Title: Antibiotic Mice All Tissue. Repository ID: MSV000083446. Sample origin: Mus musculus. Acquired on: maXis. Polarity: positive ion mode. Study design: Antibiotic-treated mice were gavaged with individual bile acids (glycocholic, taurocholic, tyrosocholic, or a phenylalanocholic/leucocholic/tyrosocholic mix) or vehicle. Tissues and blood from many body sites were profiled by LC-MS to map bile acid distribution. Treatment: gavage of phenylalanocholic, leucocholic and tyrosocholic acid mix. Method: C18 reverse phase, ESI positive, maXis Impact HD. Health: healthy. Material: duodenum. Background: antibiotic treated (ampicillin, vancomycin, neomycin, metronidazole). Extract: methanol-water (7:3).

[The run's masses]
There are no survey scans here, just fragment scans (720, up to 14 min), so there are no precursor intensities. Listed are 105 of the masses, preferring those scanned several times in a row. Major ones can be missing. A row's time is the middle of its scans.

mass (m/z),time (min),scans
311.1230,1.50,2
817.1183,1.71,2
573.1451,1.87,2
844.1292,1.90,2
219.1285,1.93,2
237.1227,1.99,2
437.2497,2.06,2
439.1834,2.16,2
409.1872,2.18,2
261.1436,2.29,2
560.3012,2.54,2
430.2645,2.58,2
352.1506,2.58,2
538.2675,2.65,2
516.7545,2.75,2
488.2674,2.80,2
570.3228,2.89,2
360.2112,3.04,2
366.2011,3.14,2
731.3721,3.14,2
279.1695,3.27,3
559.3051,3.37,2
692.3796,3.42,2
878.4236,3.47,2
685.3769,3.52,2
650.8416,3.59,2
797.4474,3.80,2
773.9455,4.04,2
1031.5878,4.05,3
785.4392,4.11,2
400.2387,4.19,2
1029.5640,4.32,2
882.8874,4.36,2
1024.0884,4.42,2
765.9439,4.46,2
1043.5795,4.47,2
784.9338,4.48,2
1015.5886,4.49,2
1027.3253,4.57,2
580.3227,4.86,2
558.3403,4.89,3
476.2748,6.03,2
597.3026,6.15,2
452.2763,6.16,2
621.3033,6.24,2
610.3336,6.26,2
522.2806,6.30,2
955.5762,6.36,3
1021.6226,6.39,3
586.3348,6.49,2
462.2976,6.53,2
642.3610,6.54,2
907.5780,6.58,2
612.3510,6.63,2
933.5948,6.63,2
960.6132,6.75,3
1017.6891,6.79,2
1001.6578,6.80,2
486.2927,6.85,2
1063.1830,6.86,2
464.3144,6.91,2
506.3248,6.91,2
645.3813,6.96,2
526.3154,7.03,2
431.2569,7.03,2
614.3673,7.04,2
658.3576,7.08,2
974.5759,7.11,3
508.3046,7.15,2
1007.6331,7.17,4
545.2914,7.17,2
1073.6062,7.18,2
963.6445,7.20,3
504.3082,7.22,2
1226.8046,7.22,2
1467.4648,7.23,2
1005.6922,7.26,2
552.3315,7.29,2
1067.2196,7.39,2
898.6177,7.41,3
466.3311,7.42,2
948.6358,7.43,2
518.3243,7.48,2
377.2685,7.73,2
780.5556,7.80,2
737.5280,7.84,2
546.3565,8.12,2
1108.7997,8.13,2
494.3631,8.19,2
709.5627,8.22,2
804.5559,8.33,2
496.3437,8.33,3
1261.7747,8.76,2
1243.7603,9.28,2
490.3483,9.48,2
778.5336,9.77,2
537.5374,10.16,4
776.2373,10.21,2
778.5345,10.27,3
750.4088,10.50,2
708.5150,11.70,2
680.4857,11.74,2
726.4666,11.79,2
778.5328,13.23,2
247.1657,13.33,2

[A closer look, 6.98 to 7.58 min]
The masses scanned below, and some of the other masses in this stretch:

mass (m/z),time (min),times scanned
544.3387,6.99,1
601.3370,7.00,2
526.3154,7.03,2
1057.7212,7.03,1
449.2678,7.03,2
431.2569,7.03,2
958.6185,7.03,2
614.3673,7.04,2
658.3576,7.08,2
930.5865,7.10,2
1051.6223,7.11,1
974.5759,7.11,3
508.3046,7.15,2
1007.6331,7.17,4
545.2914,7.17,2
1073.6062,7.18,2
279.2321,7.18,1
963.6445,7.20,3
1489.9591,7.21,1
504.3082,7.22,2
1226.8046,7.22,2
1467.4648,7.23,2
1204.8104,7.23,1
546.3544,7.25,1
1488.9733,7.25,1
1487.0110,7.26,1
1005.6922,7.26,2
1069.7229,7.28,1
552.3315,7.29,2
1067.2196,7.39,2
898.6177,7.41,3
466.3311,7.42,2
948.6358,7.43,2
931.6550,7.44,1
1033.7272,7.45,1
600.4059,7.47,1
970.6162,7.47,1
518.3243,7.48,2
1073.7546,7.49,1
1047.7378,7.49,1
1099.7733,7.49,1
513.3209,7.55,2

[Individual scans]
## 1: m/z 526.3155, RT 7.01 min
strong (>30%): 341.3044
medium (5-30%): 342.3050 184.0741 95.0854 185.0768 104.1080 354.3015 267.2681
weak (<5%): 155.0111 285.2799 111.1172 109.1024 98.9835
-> A weak lead: LPS 18:0, C24H48NO9P, [M+H]+. Confidence 0.57.
Peak assignments: 354.3015: C21H40NO3+ | 341.3044: C21H41O3+ | 285.2799: C18H37O2+ | 267.2681: C18H35O+ | 111.1172: C8H15+ | 109.1024: C8H13+ | 104.1080: C5H14NO+ | 98.9835: H4O4P+ | 95.0854: C7H11+

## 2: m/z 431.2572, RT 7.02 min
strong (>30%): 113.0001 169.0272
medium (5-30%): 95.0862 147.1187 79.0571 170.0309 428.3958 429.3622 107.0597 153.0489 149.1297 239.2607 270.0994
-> Ion formula probably C22H40O6P+. This ion alone may not settle the call. Confidence 0.64.
Peak assignments: 113.0001: CH6O4P+ | 95.0862: C7H11+

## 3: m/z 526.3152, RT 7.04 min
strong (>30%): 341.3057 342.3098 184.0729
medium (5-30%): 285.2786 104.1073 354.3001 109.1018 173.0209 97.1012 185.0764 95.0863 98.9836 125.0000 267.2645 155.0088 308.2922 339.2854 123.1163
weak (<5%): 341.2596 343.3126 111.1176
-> A weak lead: LPS 18:0, C24H48NO9P, [M+H]+. Confidence 0.55.
Peak assignments: 354.3001: C21H40NO3+ | 341.3057: C21H41O3+ | 339.2854: C21H39O3+ | 308.2922: C20H38NO+ | 285.2786: C18H37O2+ | 184.0729: C5H15NO4P+ | 173.0209: C3H10O6P+ | 155.0088: C3H8O5P+ | 125.0000: C2H6O4P+ | 123.1163: C9H15+ | 111.1176: C8H15+ | 109.1018: C8H13+ | 104.1073: C5H14NO+ | 98.9836: H4O4P+ | 97.1012: C7H13+ | 95.0863: C7H11+

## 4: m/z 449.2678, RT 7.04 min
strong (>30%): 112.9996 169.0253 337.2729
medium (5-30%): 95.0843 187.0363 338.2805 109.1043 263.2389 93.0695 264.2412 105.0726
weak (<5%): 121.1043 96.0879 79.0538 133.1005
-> Likely formula C22H41O7P ([M+H]+, ion C22H42O7P+). Confidence 0.91. Likely class: Glycerophospholipids.
Peak assignments: 337.2729: C21H37O3+ | 263.2389: C18H31O+ | 187.0363: C4H12O6P+ | 169.0253: C4H10O5P+ | 133.1005: C10H13+ | 112.9996: CH6O4P+ | 95.0843: C7H11+ | 93.0695: C7H9+ | 79.0538: C6H7+
Possible structures for C22H41O7P [M+H]+ (probability): CCCCCC=CCC=CCCCCCCCC(=O)OCC(O)COP(=O)(O)OC, p=0.48 | CCCCCC=CCC=CCCCCCCCC(=O)OC(CO)COP(=O)(O)OC (in silico), p=0.05 | something else, p=0.47

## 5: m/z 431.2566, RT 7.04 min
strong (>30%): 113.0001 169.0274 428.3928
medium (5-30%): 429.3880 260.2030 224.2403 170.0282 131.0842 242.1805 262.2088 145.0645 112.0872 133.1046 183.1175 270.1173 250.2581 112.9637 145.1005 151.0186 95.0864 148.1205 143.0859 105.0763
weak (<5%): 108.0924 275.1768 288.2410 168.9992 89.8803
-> Ion formula probably C22H40O6P+. This ion alone may not settle the call. Confidence 0.68.
Peak assignments: 275.1768: C14H28O3P+ | 183.1175: C14H15+ | 145.1005: C11H13+ | 145.0645: C10H9O+ | 143.0859: C11H11+ | 131.0842: C10H11+ | 113.0001: CH6O4P+ | 95.0864: C7H11+

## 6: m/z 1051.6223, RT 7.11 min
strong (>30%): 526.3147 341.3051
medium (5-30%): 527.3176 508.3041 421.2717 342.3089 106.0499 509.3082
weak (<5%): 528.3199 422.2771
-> Elutes with scan 1, and together they fit one molecule, C24H48NO9P, as [M+H]+ there and [2M+H]+ here. The ion is then C48H97N2O18P2+.

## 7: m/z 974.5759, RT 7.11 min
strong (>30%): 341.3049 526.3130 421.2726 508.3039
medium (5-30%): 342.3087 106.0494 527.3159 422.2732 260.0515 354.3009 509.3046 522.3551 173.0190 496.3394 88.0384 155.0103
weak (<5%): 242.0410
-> Small ions: 106.0494 C3H8NO3+, 88.0384 C3H6NO2+.

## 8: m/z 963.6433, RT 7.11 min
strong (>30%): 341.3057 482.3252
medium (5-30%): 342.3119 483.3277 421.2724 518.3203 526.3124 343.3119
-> Ion formula probably C46H97N2O14P2+. A better scan would help confirm this. Confidence 0.72.

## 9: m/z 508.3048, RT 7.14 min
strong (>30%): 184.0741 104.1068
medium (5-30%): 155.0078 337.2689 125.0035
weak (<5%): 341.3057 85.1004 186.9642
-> Likely formula C24H46NO8P ([M+H]+, ion C24H47NO8P+). Confidence 0.82.
Peak assignments: 341.3057: C21H41O3+ | 186.9642: C2H4O8P+ | 104.1068: C5H14NO+ | 85.1004: C6H13+

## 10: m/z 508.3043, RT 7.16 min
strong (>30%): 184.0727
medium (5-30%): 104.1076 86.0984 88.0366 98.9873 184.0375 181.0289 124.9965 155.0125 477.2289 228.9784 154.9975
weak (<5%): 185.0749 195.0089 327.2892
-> Likely formula C24H46NO8P ([M+H]+, ion C24H47NO8P+). Confidence 0.81. Likely class: Glycerophospholipids.
Peak assignments: 327.2892: C20H39O3+ | 184.0727: C5H15NO4P+ | 104.1076: C5H14NO+

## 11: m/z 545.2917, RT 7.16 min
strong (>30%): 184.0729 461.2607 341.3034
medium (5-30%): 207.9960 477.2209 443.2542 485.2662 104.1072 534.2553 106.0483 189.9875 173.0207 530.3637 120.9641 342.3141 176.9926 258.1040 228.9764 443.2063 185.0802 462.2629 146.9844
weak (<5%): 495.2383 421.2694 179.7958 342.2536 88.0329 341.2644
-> Precursor loses C2H4O2 to 485.2662. Small ions: 106.0483 C3H8NO3+, 104.1072 C5H14NO+.

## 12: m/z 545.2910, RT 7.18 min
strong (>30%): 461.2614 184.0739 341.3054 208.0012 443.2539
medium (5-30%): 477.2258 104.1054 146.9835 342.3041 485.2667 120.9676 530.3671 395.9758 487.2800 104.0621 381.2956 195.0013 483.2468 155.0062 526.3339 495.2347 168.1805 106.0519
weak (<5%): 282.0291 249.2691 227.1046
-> Precursor loses C2H4O2 to 485.2667, C5H8 to 477.2258. Small ions: 104.1054 C5H14NO+. Commonly read as 104.1054 (choline), though other structures fit.

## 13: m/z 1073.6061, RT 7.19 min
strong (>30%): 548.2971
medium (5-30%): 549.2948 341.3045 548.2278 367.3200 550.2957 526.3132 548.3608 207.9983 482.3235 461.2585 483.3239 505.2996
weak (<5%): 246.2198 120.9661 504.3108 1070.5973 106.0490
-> Ion formula probably C48H96N2NaO18P2+. Much of the strong signal is not assigned to this ion.

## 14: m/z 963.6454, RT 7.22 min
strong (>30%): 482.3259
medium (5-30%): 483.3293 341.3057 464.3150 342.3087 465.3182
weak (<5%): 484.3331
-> Composition C46H97N2O14P2+; not identified further. Confidence 0.95.

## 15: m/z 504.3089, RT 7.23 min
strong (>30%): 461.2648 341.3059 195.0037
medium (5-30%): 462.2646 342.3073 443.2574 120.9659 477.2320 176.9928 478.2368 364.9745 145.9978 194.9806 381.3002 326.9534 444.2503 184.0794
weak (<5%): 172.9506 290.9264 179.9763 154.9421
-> [M+Na]+ of C23H48NO7P. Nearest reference: LPE 18:0; the fit is partial.
Peak assignments: 461.2648: C21H43NaO7P+ loss of C2H5N | 443.2574: C21H41NaO6P+ loss of C2H7NO | 341.3059: C21H41O3+ | 145.9978: C2H6NNaO3P+

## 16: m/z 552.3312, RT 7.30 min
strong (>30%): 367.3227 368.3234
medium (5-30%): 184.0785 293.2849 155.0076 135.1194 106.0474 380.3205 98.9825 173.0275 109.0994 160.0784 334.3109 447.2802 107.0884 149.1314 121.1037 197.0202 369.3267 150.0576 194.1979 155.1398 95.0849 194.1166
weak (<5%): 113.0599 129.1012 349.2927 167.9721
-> Composition C26H51NO9P+; not identified further. Confidence 0.99.
Peak assignments: 367.3227: C23H43O3+ | 349.2927: C19H41O5+ | 334.3109: C22H40NO+ | 293.2849: C20H37O+ | 197.0202: C5H10O6P+ | 194.1166: C11H16NO2+ | 149.1314: C11H17+ | 113.0599: C6H9O2+ | 109.0994: C8H13+ | 98.9825: H4O4P+ | 95.0849: C7H11+

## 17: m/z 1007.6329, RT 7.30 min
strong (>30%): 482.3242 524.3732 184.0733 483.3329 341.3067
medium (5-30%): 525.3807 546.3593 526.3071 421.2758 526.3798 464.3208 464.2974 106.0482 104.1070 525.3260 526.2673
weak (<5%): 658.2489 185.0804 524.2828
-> Small ions: 106.0482 C3H8NO3+, 104.1070 C5H14NO+.

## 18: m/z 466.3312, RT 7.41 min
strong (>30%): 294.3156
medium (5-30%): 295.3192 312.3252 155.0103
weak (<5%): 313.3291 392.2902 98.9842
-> Composition C23H49NO6P+; not identified further. Confidence 1.00. Likely class: Glycerophospholipids.
Peak assignments: 392.2902: C20H43NO4P+ loss of C3H6O2 | 312.3252: C20H42NO+ | 294.3156: C20H40N+ | 155.0103: C3H8O5P+ | 98.9842: H4O4P+

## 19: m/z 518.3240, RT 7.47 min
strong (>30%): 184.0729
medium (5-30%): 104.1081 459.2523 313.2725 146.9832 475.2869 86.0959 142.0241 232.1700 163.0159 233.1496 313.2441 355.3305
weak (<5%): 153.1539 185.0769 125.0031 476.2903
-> Composition C24H50NNaO7P+; not identified further. Confidence 1.00. Likely class: Glycerophospholipids.
Peak assignments: 459.2523: C21H41NaO7P+ loss of C3H9N | 313.2725: C19H37O3+ | 232.1700: C15H22NO+ | 104.1081: C5H14NO+ | 86.0959: C5H12N+

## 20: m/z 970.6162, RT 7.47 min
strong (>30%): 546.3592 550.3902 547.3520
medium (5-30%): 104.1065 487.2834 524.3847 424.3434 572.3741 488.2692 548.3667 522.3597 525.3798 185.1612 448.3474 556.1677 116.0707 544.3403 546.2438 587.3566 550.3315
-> Small ions: 116.0707 C5H10NO2+, 104.1065 C5H14NO+. Commonly read as 104.1065 (choline), though other structures fit.

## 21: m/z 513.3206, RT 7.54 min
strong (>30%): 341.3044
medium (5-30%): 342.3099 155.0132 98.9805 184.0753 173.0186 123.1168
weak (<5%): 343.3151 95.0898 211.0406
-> Probably LPG 18:0, C24H49O9P, as [M+H]+. Confidence 0.74.
Peak assignments: 341.3044: C21H41O3+ | 123.1168: C9H15+

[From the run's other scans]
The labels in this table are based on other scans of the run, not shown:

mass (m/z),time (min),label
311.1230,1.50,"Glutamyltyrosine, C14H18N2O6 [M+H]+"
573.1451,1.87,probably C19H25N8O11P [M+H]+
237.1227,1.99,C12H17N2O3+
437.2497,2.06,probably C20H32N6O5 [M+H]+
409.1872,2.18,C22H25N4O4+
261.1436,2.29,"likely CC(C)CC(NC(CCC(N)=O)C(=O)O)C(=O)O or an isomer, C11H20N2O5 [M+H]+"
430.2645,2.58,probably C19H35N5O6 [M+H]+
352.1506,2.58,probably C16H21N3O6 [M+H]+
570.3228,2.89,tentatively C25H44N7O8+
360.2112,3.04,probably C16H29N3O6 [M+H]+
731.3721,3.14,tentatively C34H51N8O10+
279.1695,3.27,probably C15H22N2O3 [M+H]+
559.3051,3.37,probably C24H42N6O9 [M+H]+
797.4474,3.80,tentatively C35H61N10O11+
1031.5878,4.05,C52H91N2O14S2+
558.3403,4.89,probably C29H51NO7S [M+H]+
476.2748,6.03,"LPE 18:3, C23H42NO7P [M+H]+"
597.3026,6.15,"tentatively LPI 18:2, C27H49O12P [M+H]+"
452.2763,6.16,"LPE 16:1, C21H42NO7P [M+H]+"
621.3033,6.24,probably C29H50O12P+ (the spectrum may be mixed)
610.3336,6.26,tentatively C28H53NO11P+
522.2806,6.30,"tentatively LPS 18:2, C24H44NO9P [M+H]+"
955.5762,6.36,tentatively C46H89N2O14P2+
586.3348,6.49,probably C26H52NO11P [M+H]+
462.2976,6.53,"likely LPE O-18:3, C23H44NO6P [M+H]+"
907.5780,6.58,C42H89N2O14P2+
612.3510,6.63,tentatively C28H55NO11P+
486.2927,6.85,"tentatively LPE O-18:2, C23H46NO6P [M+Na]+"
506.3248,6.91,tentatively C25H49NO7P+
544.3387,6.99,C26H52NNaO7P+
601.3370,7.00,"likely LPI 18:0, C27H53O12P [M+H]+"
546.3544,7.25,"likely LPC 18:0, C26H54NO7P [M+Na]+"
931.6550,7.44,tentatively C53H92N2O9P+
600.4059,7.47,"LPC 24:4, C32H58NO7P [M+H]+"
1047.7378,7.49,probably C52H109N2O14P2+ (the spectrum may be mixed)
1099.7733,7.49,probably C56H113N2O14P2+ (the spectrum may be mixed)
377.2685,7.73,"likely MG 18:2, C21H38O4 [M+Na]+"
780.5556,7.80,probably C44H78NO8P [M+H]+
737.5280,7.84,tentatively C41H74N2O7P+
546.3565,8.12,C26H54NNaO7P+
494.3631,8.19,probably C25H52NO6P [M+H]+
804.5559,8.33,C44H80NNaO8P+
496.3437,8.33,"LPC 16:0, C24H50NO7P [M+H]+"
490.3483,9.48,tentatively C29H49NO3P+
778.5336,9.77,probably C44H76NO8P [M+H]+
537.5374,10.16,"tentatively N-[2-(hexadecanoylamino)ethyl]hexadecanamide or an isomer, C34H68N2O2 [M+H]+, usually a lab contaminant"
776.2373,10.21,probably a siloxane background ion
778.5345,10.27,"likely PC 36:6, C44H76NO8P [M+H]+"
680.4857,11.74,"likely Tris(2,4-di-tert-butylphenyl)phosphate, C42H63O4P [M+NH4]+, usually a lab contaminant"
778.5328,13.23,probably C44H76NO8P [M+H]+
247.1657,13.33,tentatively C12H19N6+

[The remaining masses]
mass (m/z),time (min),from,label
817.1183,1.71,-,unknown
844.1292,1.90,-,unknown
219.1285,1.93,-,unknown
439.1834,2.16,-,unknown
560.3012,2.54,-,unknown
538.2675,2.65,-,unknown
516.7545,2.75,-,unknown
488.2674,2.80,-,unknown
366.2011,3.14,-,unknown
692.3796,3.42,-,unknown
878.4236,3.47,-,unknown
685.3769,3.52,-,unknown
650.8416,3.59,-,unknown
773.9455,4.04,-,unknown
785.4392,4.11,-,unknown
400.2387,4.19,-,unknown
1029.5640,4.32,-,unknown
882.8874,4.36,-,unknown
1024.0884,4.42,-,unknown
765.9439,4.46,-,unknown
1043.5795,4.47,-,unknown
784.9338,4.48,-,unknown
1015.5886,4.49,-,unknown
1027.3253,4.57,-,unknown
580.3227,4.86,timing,probably [M+Na]+ of the molecule that gives 558.3403 (C29H51NO7S)
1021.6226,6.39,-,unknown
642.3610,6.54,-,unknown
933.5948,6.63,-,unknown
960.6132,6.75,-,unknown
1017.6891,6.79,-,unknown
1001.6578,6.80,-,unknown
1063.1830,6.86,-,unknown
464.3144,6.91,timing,probably [M+H]+ of the molecule that gives 486.2927 (tentatively LPE O-18:2)
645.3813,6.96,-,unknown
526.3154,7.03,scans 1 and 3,"tentatively LPS 18:0, C24H48NO9P [M+H]+"
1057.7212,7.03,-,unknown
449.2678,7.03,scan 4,probably C22H41O7P [M+H]+
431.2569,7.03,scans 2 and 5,tentatively C22H40O6P+
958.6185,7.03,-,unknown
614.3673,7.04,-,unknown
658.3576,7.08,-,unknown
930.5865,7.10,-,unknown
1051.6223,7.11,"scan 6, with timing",probably [2M+H]+ of the molecule that gives 526.3154 (tentatively LPS 18:0)
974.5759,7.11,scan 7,unknown
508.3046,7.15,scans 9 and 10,probably C24H46NO8P [M+H]+
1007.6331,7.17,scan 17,unknown
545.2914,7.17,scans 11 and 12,unknown
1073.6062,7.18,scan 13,tentatively C48H96N2NaO18P2+ (the spectrum may be mixed)
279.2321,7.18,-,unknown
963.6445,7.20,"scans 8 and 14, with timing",probably [2M+H]+ of the molecule that gives 504.3082 (tentatively LPE 18:0 or an isomer)
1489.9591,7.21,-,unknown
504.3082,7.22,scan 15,"tentatively LPE 18:0 or an isomer, C23H48NO7P [M+Na]+"
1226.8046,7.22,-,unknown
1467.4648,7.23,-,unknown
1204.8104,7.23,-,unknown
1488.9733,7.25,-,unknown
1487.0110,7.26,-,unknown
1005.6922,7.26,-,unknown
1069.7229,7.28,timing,probably [2M+Na]+ of the molecule that gives 546.3544 (likely LPC 18:0)
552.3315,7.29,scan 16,C26H51NO9P+
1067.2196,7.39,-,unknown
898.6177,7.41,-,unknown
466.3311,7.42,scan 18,C23H49NO6P+
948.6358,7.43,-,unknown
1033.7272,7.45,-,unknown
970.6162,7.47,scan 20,unknown
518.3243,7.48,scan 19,C24H50NNaO7P+
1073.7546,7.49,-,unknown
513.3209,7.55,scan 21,"likely LPG 18:0, C24H49O9P [M+H]+"
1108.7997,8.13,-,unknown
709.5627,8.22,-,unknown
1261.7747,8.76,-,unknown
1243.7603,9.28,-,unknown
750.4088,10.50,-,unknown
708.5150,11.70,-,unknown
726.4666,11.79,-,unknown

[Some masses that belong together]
- At 4.89 min, 2 masses probably come from one molecule, C29H51NO7S: 558.3403 [M+H]+ and 580.3227 [M+Na]+.
- At 6.85 min, 2 masses probably come from one molecule, tentatively LPE O-18:2 (C23H46NO6P): 486.2927 [M+Na]+ and 464.3144 [M+H]+.
- At 7.03 min, 2 masses probably come from one molecule, tentatively LPS 18:0 (C24H48NO9P): 526.3154 [M+H]+ and 1051.6223 [2M+H]+.
- At 7.22 min, 2 masses probably come from one molecule, tentatively LPE 18:0 or an isomer (C23H48NO7P): 504.3082 [M+Na]+ and 963.6445 [2M+H]+.
- At 7.25 min, 2 masses probably come from one molecule, likely LPC 18:0 (C26H54NO7P): 546.3544 [M+Na]+ and 1069.7229 [2M+Na]+.